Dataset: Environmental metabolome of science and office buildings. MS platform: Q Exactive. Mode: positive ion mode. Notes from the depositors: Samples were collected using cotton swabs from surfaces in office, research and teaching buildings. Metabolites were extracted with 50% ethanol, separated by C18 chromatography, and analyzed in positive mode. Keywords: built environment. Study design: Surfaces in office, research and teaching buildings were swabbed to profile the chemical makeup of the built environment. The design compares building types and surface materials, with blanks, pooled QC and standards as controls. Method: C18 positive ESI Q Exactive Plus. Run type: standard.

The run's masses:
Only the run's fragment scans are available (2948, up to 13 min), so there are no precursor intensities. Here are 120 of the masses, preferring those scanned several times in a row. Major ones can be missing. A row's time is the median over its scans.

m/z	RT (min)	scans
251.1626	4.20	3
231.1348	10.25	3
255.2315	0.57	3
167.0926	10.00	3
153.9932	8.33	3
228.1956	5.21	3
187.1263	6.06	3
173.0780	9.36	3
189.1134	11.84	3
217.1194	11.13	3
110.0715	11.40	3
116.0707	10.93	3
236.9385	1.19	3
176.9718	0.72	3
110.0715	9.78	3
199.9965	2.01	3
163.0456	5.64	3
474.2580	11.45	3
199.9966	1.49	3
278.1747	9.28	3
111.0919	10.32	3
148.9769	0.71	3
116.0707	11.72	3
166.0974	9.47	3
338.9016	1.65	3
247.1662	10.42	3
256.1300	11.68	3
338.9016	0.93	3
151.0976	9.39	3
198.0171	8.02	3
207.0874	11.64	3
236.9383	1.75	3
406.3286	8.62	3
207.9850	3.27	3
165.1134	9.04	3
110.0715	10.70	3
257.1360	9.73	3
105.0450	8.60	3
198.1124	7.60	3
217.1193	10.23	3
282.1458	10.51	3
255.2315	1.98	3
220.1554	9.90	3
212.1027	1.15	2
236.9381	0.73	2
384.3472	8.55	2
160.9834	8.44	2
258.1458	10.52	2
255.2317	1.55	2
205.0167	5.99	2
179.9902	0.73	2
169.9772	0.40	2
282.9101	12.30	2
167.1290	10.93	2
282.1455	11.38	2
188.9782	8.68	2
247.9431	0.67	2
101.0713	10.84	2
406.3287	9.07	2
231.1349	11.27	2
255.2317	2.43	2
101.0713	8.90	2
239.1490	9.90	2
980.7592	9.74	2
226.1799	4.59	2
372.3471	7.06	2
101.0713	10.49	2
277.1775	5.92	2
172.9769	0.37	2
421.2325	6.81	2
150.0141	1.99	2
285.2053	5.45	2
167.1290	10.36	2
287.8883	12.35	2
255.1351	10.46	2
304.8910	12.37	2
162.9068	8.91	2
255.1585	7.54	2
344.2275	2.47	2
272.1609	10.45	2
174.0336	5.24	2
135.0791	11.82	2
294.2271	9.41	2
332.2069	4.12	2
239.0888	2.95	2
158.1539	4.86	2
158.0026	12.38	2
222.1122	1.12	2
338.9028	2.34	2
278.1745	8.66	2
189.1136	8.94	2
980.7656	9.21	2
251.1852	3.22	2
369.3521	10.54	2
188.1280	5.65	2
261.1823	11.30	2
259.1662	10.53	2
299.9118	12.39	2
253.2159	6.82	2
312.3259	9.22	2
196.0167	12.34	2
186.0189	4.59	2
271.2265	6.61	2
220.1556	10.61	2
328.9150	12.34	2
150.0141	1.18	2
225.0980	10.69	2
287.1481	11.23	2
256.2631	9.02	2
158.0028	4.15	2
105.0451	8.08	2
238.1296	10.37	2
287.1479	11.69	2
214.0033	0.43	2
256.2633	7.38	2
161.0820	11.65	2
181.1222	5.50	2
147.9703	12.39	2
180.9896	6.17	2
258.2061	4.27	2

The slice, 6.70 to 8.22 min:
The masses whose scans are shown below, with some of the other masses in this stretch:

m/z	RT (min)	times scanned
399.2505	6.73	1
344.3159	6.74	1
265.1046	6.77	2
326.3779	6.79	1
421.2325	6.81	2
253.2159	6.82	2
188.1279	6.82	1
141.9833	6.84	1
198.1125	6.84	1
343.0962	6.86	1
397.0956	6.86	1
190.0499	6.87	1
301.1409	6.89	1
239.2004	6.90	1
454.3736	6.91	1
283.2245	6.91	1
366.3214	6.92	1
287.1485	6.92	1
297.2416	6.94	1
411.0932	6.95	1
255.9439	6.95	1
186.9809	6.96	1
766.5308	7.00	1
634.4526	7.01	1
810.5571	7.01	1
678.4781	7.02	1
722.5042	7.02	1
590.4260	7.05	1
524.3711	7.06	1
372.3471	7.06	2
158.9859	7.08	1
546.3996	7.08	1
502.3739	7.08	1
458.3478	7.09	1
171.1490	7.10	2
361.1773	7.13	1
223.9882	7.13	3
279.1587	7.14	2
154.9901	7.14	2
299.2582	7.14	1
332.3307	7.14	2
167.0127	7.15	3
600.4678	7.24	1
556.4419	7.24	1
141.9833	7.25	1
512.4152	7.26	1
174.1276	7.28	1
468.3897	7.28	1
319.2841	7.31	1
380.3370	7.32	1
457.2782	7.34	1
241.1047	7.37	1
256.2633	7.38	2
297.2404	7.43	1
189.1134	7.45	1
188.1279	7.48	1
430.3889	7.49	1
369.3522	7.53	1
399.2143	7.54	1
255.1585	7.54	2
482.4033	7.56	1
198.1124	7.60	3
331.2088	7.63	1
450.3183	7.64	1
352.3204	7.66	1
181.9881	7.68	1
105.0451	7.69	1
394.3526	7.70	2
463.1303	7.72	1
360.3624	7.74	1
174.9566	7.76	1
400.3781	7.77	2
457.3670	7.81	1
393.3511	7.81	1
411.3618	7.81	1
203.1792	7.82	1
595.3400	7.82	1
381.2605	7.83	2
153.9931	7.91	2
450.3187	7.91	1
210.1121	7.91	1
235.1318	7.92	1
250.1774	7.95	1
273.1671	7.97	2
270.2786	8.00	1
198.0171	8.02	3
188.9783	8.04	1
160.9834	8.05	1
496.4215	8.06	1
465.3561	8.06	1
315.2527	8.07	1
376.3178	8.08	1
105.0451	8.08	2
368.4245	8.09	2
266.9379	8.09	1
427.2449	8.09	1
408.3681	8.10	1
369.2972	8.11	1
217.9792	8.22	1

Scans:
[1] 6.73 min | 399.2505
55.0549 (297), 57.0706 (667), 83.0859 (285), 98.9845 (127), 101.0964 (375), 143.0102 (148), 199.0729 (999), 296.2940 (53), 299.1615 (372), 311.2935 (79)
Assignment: [M+H]+ of C18H39O7P, probably Tri(butoxyethyl)phosphate, CCCCOCCOP(=O)(OCCOCCCC)OCCOCCCC. (p = 0.80).
Candidates for C18H39O7P [M+H]+, with the chance of each:
- Tri(butoxyethyl)phosphate, CCCCOCCOP(=O)(OCCOCCCC)OCCOCCCC 80%
- other 20%

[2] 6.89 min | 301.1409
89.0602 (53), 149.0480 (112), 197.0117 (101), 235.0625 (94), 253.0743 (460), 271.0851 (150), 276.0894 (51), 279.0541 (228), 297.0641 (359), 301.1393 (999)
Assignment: By mass alone: 89.0602 C4H9O2+. No formula scored well. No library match.

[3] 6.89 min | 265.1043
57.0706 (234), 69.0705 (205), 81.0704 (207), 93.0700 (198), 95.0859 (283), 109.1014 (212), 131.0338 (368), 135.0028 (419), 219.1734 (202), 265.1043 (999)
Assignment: By mass alone: 109.1014 C8H13+, 95.0859 C7H11+, 81.0704 C6H9+, 69.0705 C5H9+, 57.0706 C4H9+. No formula scored well. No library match.

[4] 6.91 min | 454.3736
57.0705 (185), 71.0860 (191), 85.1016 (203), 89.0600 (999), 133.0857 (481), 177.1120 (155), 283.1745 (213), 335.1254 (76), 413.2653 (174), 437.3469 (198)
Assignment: Losses from the precursor: NH3 to 437.3469. Fragments: 133.0857 C6H13O3+, 89.0600 C4H9O2+. Tentatively CCCCCCCCCCCOCCOCCOCCOCCOCCOCCO or a related isomer (C23H48O7, [M+NH4]+). (p = 0.66)

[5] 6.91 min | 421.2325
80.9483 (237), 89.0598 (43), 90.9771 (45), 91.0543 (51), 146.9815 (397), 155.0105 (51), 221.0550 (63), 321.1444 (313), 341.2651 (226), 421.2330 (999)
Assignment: Appears at about the same time as scan 1, and together they fit one molecule, C18H39O7P, as [M+H]+ there and [M+Na]+ here. Peaks explained: 321.1444 C12H27NaO6P+, 146.9815 C2H5NaO4P+. Tentatively Tri(butoxyethyl)phosphate, CCCCOCCOP(=O)(OCCOCCCC)OCCOCCCC (C18H39O7P, [M+Na]+). (p = 0.69). Class: Organic phosphoric acids and derivatives.
Candidates for C18H39O7P [M+Na]+, with the chance of each:
- Tri(butoxyethyl)phosphate, CCCCOCCOP(=O)(OCCOCCCC)OCCOCCCC 69%
- tris[2-(2-methylpropoxy)ethyl] phosphate, CC(C)COCCOP(=O)(OCCOCC(C)C)OCCOCC(C)C 10%
- tris[2-[(2-methylpropan-2-yl)oxy]ethyl] phosphate, CC(C)(C)OCCOP(=O)(OCCOC(C)(C)C)OCCOC(C)(C)C 3%
- other 18%

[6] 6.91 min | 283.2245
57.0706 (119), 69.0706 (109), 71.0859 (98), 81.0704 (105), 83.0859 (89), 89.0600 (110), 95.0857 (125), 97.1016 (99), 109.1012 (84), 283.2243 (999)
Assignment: Ion C15H32NaO3+, likely [M+Na]+ of C15H32O3; structure open. Another ion of the same compound would help confirm this. (p = 0.73)

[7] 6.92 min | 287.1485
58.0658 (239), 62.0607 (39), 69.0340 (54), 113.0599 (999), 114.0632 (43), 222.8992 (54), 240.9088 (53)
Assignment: Assigned ions: 113.0599 C6H9O2+, 69.0340 C4H5O+. Tentatively C=C(C)C(=O)OCCOCCOCCOC(=O)C(=C)C or a related isomer (C14H22O6, [M+H]+). (p = 0.52).
Candidates for C14H22O6 [M+H]+, with the chance of each:
- C=C(C)C(=O)OCCOCCOCCOC(=O)C(=C)C 39%
- other 61%

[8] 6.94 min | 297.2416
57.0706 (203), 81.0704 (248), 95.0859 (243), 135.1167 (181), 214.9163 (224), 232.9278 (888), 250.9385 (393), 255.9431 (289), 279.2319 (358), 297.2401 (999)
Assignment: Losses from the precursor: H2O to 279.2319. By mass alone: 135.1167 C10H15+, 95.0859 C7H11+, 81.0704 C6H9+, 57.0706 C4H9+. No formula scored well. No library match.

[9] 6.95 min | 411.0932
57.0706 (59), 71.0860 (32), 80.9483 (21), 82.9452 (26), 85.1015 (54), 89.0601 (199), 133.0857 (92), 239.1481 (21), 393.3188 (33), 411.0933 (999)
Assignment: By mass alone: 89.0601 C4H9O2+, 85.1015 C6H13+, 71.0860 C5H11+, 57.0706 C4H9+. Often a marker: 89.0601 (polyethylene glycol unit); isomers are possible. Formula candidates: C18H19O11+ 0.33; C19H15N4O7+ 0.13. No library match.

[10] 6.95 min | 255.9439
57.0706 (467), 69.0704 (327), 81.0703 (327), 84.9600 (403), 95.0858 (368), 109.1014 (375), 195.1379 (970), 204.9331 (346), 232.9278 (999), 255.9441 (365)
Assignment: No formula scored well. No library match.

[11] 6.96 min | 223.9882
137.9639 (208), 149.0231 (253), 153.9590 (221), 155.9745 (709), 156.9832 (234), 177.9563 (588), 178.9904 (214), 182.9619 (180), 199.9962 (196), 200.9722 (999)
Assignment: Reads as inorganic or metal-containing ion. (p = 0.80)

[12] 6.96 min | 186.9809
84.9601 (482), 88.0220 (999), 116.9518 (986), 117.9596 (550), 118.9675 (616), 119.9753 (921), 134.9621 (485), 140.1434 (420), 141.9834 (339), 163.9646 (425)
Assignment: Reads as inorganic or metal-containing ion. This scan alone may not settle the call. (p = 0.78)

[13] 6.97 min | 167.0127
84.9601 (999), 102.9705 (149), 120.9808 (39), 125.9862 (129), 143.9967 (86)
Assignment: Reads as inorganic or metal-containing ion. (p = 0.80)

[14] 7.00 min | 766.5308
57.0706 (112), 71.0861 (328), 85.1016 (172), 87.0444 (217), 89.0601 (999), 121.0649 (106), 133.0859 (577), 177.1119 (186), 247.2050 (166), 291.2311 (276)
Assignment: Fragments: 133.0859 C6H13O3+, 89.0601 C4H9O2+. Tentatively CCCCCCCCCc1ccc(OCCOCCOCCOCCOCCOCCOCCOCCOCCOCCOCCOCCO)cc1 or a related isomer (C39H72O13, [M+NH4]+). (p = 0.52).
Candidates for C39H72O13 [M+NH4]+, with the chance of each:
- CCCCCCCCCc1ccc(OCCOCCOCCOCCOCCOCCOCCOCCOCCOCCOCCOCCO)cc1 33%
- CCCCCCC(C)(C)c1ccc(OCCOCCOCCOCCOCCOCCOCCOCCOCCOCCOCCOCCO)cc1 4%
- other 63%

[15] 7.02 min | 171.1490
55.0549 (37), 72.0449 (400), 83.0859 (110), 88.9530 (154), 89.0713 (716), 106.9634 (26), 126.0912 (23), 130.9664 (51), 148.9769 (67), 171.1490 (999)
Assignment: Assigned ions: 89.0713 C3H9N2O+, 83.0859 C6H11+, 72.0449 C3H6NO+, 55.0549 C4H7+. Tentatively 3-Cyclohexyl-1,1-dimethylurea, CN(C)C(=O)NC1CCCCC1 (C9H18N2O, [M+H]+). (p = 0.54).
Candidates for C9H18N2O [M+H]+, with the chance of each:
- 3-Cyclohexyl-1,1-dimethylurea, CN(C)C(=O)NC1CCCCC1 54%
- other 46%

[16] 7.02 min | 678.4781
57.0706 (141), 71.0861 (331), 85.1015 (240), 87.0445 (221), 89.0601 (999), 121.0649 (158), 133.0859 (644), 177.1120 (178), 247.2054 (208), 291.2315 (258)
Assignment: Assigned ions: 133.0859 C6H13O3+, 89.0601 C4H9O2+. Ion C35H68NO11+, likely [M+NH4]+ of C35H64O11; structure open. (p = 0.98). Class: Phenol ethers.
Candidates for C35H64O11 [M+NH4]+, with the chance of each:
- CCCCCCCCCc1ccc(OCCOCCOCCOCCOCCOCCOCCOCCOCCOCCO)cc1 29%
- CCCCCCC(C)(C)c1ccc(OCCOCCOCCOCCOCCOCCOCCOCCOCCOCCO)cc1 14%
- CC(C)C(C)CC(C)(C)c1ccc(OCCOCCOCCOCCOCCOCCOCCOCCOCCOCCO)cc1 6%
- CC(C)CCCCCCc1ccc(OCCOCCOCCOCCOCCOCCOCCOCCOCCOCCO)cc1 3%
- other 48%

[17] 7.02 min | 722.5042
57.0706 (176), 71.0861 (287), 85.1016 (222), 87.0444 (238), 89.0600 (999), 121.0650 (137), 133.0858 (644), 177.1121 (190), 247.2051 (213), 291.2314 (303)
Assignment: Assigned ions: 133.0858 C6H13O3+, 89.0600 C4H9O2+. Tentatively CCCCCCCCCc1ccc(OCCOCCOCCOCCOCCOCCOCCOCCOCCOCCOCCO)cc1 or a related isomer (C37H68O12, [M+NH4]+). (p = 0.53). Class: Phenol ethers.
Candidates for C37H68O12 [M+NH4]+, with the chance of each:
- CCCCCCCCCc1ccc(OCCOCCOCCOCCOCCOCCOCCOCCOCCOCCOCCO)cc1 37%
- CCCCCCC(C)(C)c1ccc(OCCOCCOCCOCCOCCOCCOCCOCCOCCOCCOCCO)cc1 11%
- CCC(C)CCC(CC)c1ccc(OCCOCCOCCOCCOCCOCCOCCOCCOCCOCCOCCO)cc1 6%
- other 46%

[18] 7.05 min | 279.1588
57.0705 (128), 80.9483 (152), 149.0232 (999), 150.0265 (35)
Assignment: Tentatively Dibutyl phthalate, CCCCOC(=O)c1ccccc1C(=O)OCCCC or a related isomer (C16H22O4, [M+H]+). (p = 0.66) Class: Benzene and substituted derivatives.

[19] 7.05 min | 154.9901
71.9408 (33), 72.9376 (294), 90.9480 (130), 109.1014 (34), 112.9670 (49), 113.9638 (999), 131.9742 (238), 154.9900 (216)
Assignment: Reads as inorganic or metal-containing ion. (p = 0.80)

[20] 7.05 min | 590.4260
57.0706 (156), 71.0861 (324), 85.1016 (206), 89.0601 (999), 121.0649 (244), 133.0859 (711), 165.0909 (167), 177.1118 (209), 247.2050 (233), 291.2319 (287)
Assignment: Assigned ions: 291.2319 C19H31O2+, 247.2050 C17H27O+, 165.0909 C10H13O2+, 121.0649 C8H9O+, 85.1016 C6H13+, 71.0861 C5H11+. Tentatively CCCCCCCCCc1ccc(OCCOCCOCCOCCOCCOCCOCCOCCO)cc1 or a related isomer (C31H56O9, [M+NH4]+). (p = 0.52). Class: Phenol ethers.
Candidates for C31H56O9 [M+NH4]+, with the chance of each:
- CCCCCCCCCc1ccc(OCCOCCOCCOCCOCCOCCOCCOCCO)cc1 30%
- CCCCCCC(C)(C)c1ccc(OCCOCCOCCOCCOCCOCCOCCOCCO)cc1 20%
- other 50%

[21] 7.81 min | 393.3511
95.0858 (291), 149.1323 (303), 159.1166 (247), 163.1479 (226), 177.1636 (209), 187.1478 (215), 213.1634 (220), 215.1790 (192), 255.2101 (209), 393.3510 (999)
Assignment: Assigned product ions: 163.1479 C12H19+, 159.1166 C12H15+, 149.1323 C11H17+, 95.0858 C7H11+. Ion formula C29H45+; adduct and structure open. (p = 1.00)

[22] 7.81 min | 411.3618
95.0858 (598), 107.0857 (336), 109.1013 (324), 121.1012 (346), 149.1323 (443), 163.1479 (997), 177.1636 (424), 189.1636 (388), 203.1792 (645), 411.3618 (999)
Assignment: Fragments: 203.1792 C15H23+, 163.1479 C12H19+, 149.1323 C11H17+, 95.0858 C7H11+. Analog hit: Katonic acid methyl ester | COC(=O)C1(C)CCC2(C)CCC3(C)C(=CCC4C5(C)CCC(O)C(C)(C)C5CCC43C)C2C1 | [M+H-H2O]+ | delta -42.0106 | -C2H2O. Ion formula C29H47O+. The formula is firmer than the structure.

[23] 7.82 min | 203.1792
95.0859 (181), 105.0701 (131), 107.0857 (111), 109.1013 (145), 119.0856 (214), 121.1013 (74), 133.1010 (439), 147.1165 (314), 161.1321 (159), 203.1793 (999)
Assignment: Peaks explained: 147.1165 C11H15+, 133.1010 C10H13+, 119.0856 C9H11+. Ion formula C15H23+; adduct and structure open. (p = 1.00)

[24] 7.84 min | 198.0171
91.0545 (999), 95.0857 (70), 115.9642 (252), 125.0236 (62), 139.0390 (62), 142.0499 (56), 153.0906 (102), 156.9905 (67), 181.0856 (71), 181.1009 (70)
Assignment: By mass alone: 125.0236 C6H5O3+. No formula scored well. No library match.

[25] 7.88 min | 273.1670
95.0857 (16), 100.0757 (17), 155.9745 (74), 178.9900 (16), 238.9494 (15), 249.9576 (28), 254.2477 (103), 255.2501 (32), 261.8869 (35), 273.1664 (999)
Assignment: By mass alone: 100.0757 C5H10NO+, 95.0857 C7H11+. No formula scored well. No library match.

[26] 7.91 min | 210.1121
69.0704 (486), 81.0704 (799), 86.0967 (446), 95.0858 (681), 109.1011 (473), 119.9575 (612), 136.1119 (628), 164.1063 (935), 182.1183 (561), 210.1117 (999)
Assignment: Losses from the precursor: CO to 182.1183, CH2O2 to 164.1063, C2H2O3 to 136.1119, C5H7NO3 to 81.0704. Fragments: 164.1063 C10H14NO+, 81.0704 C6H9+. Ion C11H16NO3+, likely [M+H]+ of C11H15NO3; structure open. (p = 0.79)

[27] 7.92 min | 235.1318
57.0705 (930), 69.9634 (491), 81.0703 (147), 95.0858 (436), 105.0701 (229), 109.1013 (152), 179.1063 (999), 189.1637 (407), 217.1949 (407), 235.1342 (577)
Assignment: Assigned ions: 179.1063 C11H15O2+, 109.1013 C8H13+, 105.0701 C8H9+, 95.0858 C7H11+, 81.0703 C6H9+, 57.0705 C4H9+. Ion formula probably C14H19O3+. (p = 0.83)

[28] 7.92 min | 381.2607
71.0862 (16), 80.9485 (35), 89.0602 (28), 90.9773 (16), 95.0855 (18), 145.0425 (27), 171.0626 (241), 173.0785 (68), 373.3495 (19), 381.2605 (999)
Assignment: Ion formula probably C20H38NaO5+. Another ion of the same compound would help confirm this. (p = 0.65)

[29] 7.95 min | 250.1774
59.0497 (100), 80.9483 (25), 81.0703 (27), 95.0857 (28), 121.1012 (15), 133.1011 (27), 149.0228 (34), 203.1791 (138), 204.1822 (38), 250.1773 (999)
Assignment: Ion formula C13H25NNaO2+; adduct and structure open. Another ion of the same compound would help confirm this.

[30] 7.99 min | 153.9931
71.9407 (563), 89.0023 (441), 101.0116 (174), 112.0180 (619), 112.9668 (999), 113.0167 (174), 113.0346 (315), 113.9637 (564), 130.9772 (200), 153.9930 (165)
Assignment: No formula scored well. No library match.

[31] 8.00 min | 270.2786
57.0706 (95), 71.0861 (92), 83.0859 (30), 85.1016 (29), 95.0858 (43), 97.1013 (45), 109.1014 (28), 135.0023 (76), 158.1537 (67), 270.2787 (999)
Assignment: Assigned product ions: 158.1537 C9H20NO+, 71.0861 C5H11+, 57.0706 C4H9+. Ion C17H36NO+, likely [M+H]+ of C17H35NO; structure open. (p = 0.77)

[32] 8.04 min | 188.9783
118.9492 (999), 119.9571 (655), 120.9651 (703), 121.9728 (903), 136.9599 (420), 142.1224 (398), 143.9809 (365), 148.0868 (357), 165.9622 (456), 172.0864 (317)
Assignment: Reads as inorganic or metal-containing ion. (p = 0.80)

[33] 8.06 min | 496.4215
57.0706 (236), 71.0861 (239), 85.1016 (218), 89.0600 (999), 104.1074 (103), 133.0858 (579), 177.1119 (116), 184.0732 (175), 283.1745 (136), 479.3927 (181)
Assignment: Fragments: 71.0861 C5H11+, 57.0706 C4H9+. Tentatively 3,6,9,12,15,18-Hexaoxadotriacontan-1-ol, CCCCCCCCCCCCCCOCCOCCOCCOCCOCCOCCO or a related isomer (C26H54O7, [M+NH4]+). (p = 0.57) Class: Organooxygen compounds.

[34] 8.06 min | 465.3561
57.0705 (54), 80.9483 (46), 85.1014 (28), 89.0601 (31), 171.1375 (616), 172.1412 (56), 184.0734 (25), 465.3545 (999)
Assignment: By mass alone: 89.0601 C4H9O2+, 57.0705 C4H9+. No formula scored well. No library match.

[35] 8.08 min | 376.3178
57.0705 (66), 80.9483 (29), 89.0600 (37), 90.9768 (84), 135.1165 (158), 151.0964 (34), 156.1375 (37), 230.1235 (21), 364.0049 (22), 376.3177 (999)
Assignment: Ion formula C22H43NNaO2+; adduct and structure open. Another ion of the same compound would help confirm this. (p = 0.95)

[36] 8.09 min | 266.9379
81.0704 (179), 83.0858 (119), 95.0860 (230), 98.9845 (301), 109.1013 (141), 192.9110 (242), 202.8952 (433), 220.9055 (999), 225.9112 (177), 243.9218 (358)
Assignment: Reads as inorganic or metal-containing ion. This scan alone may not settle the call. (p = 0.78)

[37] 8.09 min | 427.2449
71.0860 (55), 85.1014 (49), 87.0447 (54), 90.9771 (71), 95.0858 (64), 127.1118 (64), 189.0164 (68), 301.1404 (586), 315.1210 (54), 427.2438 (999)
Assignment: Fragments: 301.1404 C16H22NaO4+, 189.0164 C8H6NaO4+, 127.1118 C8H15O+. Ion C24H36NaO5+, likely [M+Na]+ of C24H36O5; structure open. (p = 0.91).
Candidates for C24H36O5 [M+Na]+, with the chance of each:
- 2-O-octanoyl 1-O-octyl benzene-1,2-dicarboxylate, CCCCCCCCOC(=O)c1ccccc1C(=O)OC(=O)CCCCCCC 28%
- other 72%

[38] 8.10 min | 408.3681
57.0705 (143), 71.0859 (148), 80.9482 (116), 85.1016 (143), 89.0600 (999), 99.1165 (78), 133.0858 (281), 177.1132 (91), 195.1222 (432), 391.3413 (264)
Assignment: Losses from the precursor: NH3 to 391.3413. Tentatively 2-[2-[2-(2-tetradecoxyethoxy)ethoxy]ethoxy]ethanol, CCCCCCCCCCCCCCOCCOCCOCCOCCO or a related isomer (C22H46O5, [M+NH4]+). (p = 0.68) Class: Organooxygen compounds.

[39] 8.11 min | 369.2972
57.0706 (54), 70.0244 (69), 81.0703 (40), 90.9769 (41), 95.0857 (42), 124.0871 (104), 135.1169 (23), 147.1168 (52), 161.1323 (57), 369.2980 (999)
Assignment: Ion formula C20H42NaO4+; adduct and structure open. (p = 0.95) Class: Organooxygen compounds. Another ion of the same compound would help confirm this.

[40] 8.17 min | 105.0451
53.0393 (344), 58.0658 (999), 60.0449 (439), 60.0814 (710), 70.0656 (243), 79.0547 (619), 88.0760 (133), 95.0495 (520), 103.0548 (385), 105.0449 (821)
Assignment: No formula scored well. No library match.

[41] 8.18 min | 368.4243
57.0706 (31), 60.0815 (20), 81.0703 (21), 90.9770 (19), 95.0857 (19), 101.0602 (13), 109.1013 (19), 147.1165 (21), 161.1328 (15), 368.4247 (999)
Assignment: Ion formula probably C25H54N+. This scan alone may not settle the call.

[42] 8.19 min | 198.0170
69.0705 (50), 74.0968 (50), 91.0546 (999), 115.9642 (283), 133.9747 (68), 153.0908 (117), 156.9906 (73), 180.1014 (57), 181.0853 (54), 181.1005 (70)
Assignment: No formula scored well. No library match.

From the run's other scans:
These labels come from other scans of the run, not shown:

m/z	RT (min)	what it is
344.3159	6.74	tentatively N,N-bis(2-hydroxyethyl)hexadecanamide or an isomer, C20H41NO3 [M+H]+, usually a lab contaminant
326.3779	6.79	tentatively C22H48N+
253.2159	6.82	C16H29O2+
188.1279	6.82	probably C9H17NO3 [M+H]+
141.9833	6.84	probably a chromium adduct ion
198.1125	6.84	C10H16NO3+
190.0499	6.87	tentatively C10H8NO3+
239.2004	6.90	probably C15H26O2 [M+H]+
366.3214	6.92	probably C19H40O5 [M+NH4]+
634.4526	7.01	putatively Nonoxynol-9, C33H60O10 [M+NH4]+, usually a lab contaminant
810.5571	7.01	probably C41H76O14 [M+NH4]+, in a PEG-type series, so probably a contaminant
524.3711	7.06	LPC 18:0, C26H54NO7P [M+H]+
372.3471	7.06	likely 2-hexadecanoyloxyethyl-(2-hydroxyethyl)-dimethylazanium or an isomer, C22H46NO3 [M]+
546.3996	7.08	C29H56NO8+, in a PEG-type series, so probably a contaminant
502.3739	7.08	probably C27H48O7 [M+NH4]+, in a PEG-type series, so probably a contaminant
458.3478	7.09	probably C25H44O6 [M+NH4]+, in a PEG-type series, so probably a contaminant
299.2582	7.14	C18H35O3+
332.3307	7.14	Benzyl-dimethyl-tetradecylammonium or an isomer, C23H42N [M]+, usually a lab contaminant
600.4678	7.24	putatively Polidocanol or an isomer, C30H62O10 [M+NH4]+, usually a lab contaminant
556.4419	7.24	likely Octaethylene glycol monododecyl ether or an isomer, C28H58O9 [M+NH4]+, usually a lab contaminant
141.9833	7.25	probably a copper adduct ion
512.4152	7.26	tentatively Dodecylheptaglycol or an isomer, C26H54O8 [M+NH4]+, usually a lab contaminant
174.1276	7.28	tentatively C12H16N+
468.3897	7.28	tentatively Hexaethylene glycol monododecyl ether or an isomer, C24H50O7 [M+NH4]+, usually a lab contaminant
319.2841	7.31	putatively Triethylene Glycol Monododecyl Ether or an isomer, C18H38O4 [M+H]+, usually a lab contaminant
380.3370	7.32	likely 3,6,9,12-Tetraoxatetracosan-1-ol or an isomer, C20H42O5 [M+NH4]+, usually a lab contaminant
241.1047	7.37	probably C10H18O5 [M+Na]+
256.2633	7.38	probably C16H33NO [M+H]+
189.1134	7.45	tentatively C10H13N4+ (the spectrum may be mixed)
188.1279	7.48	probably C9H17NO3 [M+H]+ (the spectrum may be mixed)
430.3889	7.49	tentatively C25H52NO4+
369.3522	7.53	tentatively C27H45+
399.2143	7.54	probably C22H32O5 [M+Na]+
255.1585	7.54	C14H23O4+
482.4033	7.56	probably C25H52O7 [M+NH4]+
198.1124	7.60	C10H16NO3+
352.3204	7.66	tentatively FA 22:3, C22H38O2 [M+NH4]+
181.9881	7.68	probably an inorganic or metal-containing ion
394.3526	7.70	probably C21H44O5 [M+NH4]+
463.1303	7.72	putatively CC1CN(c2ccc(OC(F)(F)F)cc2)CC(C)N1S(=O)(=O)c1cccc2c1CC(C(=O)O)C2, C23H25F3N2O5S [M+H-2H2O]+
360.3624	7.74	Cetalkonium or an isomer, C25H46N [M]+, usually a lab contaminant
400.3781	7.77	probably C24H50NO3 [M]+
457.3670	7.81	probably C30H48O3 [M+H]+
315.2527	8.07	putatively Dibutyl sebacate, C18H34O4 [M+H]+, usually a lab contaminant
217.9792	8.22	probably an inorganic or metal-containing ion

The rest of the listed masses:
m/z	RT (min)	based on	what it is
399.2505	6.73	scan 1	likely Tri(butoxyethyl)phosphate, C18H39O7P [M+H]+, usually a lab contaminant
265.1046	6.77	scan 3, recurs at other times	unlabelled (perhaps background, or a peak's tail)
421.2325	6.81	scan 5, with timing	probably [M+Na]+ of the molecule that gives 399.2505 (likely Tri(butoxyethyl)phosphate), usually a lab contaminant
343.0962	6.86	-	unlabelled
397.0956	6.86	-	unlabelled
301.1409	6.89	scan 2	unlabelled
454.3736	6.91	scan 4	tentatively CCCCCCCCCCCOCCOCCOCCOCCOCCOCCO or an isomer, C23H48O7 [M+NH4]+, usually a lab contaminant
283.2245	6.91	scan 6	probably C15H32O3 [M+Na]+
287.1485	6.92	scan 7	tentatively C=C(C)C(=O)OCCOCCOCCOC(=O)C(=C)C or an isomer, C14H22O6 [M+H]+, usually a lab contaminant
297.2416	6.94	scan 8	unlabelled
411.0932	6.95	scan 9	unlabelled
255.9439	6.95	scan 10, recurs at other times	unlabelled (perhaps background, or a peak's tail)
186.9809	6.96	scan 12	probably an inorganic or metal-containing ion
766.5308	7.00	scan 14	tentatively CCCCCCCCCc1ccc(OCCOCCOCCOCCOCCOCCOCCOCCOCCOCCOCCOCCO)cc1 or an isomer, C39H72O13 [M+NH4]+, usually a lab contaminant
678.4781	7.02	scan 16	probably C35H64O11 [M+NH4]+, in a PEG-type series, so probably a contaminant
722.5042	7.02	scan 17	tentatively CCCCCCCCCc1ccc(OCCOCCOCCOCCOCCOCCOCCOCCOCCOCCOCCO)cc1 or an isomer, C37H68O12 [M+NH4]+, usually a lab contaminant
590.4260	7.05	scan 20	tentatively CCCCCCCCCc1ccc(OCCOCCOCCOCCOCCOCCOCCOCCO)cc1 or an isomer, C31H56O9 [M+NH4]+, usually a lab contaminant
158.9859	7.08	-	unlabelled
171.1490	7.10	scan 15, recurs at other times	tentatively 3-Cyclohexyl-1,1-dimethylurea, C9H18N2O [M+H]+ (perhaps background, or a peak's tail)
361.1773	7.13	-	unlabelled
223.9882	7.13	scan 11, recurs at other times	probably an inorganic or metal-containing ion (perhaps background, or a peak's tail)
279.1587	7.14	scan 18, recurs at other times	tentatively Dibutyl phthalate or an isomer, C16H22O4 [M+H]+, usually a lab contaminant (perhaps background, or a peak's tail)
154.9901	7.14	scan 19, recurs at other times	probably an inorganic or metal-containing ion (perhaps background, or a peak's tail)
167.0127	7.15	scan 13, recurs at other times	probably an inorganic or metal-containing ion (perhaps background, or a peak's tail)
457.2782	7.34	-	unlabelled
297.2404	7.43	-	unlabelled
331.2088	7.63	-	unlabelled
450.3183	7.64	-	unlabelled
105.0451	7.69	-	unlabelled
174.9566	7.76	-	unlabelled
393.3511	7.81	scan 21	C29H45+
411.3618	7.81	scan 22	C29H47O+
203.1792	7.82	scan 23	C15H23+
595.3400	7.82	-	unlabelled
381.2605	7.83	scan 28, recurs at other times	tentatively C20H38NaO5+ (perhaps background, or a peak's tail)
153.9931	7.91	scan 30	unlabelled
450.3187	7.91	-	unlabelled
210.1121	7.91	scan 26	probably C11H15NO3 [M+H]+
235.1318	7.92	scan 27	tentatively C14H19O3+
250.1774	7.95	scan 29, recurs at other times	probably C13H25NNaO2+ (perhaps background, or a peak's tail)
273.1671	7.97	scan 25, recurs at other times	unlabelled (perhaps background, or a peak's tail)
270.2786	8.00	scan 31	probably C17H35NO [M+H]+
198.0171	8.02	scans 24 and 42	unlabelled
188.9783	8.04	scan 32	probably an inorganic or metal-containing ion
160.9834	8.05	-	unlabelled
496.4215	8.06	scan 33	tentatively 3,6,9,12,15,18-Hexaoxadotriacontan-1-ol or an isomer, C26H54O7 [M+NH4]+, usually a lab contaminant
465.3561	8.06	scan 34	unlabelled
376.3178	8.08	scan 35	probably C22H43NNaO2+
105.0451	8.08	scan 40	unlabelled
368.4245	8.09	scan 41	tentatively C25H54N+
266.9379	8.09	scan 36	probably an inorganic or metal-containing ion
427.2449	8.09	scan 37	probably C24H36O5 [M+Na]+
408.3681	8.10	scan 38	tentatively 2-[2-[2-(2-tetradecoxyethoxy)ethoxy]ethoxy]ethanol or an isomer, C22H46O5 [M+NH4]+, usually a lab contaminant
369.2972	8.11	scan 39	probably C20H42NaO4+

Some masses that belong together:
- At 6.73 min, 2 masses probably come from one molecule, likely Tri(butoxyethyl)phosphate (C18H39O7P), usually a lab contaminant: 399.2505 [M+H]+ and 421.2325 [M+Na]+.